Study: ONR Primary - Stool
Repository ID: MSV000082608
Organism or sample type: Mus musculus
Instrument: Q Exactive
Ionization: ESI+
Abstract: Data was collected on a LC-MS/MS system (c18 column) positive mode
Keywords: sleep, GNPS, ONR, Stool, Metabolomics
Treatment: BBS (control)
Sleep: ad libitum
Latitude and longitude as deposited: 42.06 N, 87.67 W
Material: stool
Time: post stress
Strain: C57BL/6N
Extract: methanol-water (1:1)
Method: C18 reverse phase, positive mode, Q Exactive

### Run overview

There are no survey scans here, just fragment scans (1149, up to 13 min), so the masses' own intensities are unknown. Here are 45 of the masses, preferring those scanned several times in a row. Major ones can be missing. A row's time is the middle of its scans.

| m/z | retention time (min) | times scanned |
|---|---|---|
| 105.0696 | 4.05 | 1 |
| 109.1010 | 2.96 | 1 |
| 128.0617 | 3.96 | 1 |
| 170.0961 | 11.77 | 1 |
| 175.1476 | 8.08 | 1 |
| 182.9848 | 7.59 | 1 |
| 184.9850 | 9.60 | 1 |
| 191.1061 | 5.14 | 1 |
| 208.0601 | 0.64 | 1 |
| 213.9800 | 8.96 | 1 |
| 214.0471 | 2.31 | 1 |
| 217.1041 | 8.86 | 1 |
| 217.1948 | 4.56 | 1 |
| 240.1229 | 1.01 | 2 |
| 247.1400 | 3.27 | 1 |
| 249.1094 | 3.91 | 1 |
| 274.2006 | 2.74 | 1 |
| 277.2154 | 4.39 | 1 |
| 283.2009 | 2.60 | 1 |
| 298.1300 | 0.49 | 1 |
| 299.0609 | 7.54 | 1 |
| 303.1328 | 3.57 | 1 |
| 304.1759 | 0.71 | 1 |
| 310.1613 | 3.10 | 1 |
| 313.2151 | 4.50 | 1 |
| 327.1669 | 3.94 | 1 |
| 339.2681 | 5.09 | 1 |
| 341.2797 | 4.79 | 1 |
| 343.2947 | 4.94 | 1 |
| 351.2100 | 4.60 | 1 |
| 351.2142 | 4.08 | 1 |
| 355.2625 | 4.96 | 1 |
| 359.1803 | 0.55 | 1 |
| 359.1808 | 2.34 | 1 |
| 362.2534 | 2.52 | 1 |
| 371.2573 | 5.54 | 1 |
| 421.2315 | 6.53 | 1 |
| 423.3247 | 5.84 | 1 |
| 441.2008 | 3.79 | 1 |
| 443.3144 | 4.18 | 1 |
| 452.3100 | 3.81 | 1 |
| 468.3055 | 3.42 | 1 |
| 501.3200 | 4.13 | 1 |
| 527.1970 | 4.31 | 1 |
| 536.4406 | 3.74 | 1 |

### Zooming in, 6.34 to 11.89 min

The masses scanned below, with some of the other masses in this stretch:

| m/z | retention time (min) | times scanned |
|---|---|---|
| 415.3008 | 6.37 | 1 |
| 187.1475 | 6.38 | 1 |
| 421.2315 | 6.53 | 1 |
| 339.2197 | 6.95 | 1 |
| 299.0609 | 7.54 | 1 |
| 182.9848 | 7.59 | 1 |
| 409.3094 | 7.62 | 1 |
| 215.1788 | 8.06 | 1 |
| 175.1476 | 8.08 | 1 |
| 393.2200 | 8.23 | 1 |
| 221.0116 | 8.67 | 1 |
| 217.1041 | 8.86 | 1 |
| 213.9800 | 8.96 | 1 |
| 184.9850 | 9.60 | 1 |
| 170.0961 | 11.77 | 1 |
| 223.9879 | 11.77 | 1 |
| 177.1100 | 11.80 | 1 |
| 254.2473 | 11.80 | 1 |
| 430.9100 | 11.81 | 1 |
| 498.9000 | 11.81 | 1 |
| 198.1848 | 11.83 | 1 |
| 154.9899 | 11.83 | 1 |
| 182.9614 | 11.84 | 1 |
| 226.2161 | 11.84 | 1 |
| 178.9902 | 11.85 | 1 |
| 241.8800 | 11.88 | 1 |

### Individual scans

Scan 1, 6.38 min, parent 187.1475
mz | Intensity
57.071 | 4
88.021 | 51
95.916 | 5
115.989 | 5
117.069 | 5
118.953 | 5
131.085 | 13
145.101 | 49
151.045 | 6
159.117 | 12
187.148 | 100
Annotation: The ion is C14H19+. A better scan would help confirm this.
Fragment ions:
m/z 57.071 C4H9+
m/z 117.069 C9H9+
m/z 131.085 C10H11+
m/z 145.101 C11H13+
m/z 159.117 C12H15+
m/z 187.148 C14H19+ (precursor)

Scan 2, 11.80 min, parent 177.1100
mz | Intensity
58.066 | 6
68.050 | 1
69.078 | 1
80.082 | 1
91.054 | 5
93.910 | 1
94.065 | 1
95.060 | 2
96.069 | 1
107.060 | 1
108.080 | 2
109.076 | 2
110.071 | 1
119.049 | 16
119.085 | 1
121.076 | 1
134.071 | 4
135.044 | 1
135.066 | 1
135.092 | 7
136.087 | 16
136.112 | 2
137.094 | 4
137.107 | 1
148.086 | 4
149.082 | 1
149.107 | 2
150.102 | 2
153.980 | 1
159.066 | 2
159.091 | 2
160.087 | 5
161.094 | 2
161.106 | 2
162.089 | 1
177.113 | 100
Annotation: The ion is C9H13N4+.
Fragment ions:
m/z 58.066 C3H8N+
m/z 68.050 C4H6N+
m/z 91.054 C7H7+
m/z 94.065 C6H8N+
m/z 95.060 C5H7N2+
m/z 107.060 C6H7N2+
m/z 108.080 C7H10N+
m/z 109.076 C6H9N2+
m/z 110.071 C5H8N3+
m/z 121.076 C7H9N2+
m/z 134.071 C7H8N3+
m/z 135.066 C6H7N4+
m/z 135.092 C8H11N2+
m/z 136.087 C7H10N3+
m/z 137.094 C7H11N3+•
m/z 137.107 C8H13N2+
m/z 148.086 C8H10N3+
m/z 149.082 C7H9N4+
m/z 150.102 C8H12N3+
m/z 160.087 C9H10N3+
m/z 161.094 C9H11N3+•
m/z 177.113 C9H13N4+ (precursor)

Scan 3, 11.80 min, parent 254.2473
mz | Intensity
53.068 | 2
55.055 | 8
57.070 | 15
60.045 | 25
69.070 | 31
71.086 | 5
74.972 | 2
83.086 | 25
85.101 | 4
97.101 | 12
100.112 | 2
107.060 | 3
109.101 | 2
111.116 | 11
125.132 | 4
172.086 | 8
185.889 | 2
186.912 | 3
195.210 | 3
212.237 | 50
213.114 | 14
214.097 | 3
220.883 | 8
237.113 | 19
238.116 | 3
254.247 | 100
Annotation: C16H32NO+; most likely C16H31NO as [M+H]+. No structure assigned.
Fragment ions:
m/z 55.055 C4H7+
m/z 57.070 C4H9+
m/z 60.045 C2H6NO+
m/z 69.070 C5H9+
m/z 71.086 C5H11+
m/z 83.086 C6H11+
m/z 85.101 C6H13+
m/z 97.101 C7H13+
m/z 100.112 C6H14N+
m/z 109.101 C8H13+
m/z 111.116 C8H15+
m/z 125.132 C9H17+
m/z 195.210 C14H27+
m/z 212.237 C14H30N+
m/z 254.247 C16H32NO+ (precursor)

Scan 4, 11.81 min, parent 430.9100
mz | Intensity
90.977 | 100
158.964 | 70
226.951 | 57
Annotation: Reads as salt cluster ion.

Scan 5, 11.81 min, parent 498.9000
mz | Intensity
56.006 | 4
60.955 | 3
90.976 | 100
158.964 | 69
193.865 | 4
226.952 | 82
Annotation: Reads as salt cluster ion.

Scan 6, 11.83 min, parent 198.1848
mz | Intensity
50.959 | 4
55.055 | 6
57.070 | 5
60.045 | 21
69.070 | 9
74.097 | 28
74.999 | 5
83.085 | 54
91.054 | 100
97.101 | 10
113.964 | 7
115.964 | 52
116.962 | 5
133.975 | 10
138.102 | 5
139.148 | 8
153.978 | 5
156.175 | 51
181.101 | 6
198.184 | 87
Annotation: C12H24NO+; most likely C12H23NO as [M+H]+. No structure assigned.
Fragment ions:
m/z 55.055 C4H7+
m/z 57.070 C4H9+
m/z 60.045 C2H6NO+
m/z 69.070 C5H9+
m/z 74.097 C4H12N+
m/z 83.085 C6H11+
m/z 91.054 C7H7+
m/z 97.101 C7H13+
m/z 139.148 C10H19+
m/z 156.175 C10H22N+
m/z 198.184 C12H24NO+ (precursor)

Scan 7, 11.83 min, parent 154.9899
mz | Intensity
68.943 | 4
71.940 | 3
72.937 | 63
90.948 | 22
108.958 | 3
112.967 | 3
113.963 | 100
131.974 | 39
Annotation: Reads as inorganic or metal-containing ion.

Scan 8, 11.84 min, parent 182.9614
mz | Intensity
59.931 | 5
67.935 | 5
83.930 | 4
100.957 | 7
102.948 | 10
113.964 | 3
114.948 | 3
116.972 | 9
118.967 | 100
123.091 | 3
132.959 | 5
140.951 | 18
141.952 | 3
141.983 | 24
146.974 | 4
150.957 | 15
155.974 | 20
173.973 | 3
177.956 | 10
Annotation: Reads as inorganic or metal-containing ion.

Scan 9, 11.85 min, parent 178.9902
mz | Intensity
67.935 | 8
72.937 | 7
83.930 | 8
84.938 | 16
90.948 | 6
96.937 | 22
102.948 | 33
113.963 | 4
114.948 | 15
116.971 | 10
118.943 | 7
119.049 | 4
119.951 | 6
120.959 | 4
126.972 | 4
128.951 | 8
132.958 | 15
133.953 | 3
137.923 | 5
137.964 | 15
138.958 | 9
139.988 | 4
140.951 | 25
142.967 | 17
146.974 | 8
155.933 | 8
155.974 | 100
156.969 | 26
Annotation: Reads as inorganic or metal-containing ion.

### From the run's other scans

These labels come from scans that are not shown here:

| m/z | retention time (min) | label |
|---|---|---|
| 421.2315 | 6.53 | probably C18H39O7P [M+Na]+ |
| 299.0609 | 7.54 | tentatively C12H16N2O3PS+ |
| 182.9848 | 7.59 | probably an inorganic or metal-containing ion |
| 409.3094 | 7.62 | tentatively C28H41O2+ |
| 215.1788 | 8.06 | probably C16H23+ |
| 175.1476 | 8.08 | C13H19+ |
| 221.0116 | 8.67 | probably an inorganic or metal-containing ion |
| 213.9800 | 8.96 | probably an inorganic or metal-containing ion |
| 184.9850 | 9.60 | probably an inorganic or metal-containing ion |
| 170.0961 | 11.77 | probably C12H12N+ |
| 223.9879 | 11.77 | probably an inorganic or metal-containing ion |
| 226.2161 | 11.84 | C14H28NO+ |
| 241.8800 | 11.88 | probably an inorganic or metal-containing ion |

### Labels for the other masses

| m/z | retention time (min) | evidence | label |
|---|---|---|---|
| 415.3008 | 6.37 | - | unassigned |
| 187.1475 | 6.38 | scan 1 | probably C14H19+ |
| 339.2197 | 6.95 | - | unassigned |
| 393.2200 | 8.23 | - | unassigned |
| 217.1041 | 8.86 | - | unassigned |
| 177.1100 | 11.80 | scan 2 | C9H13N4+ |
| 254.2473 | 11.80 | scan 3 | probably C16H31NO [M+H]+ |
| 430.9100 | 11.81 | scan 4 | probably a salt cluster ion |
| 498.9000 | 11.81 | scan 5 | probably a salt cluster ion |
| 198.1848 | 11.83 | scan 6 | probably C12H23NO [M+H]+ |
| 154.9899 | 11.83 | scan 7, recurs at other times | probably an inorganic or metal-containing ion (perhaps background, or a peak's tail) |
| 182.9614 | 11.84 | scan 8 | probably an inorganic or metal-containing ion |
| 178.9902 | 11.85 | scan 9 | probably an inorganic or metal-containing ion |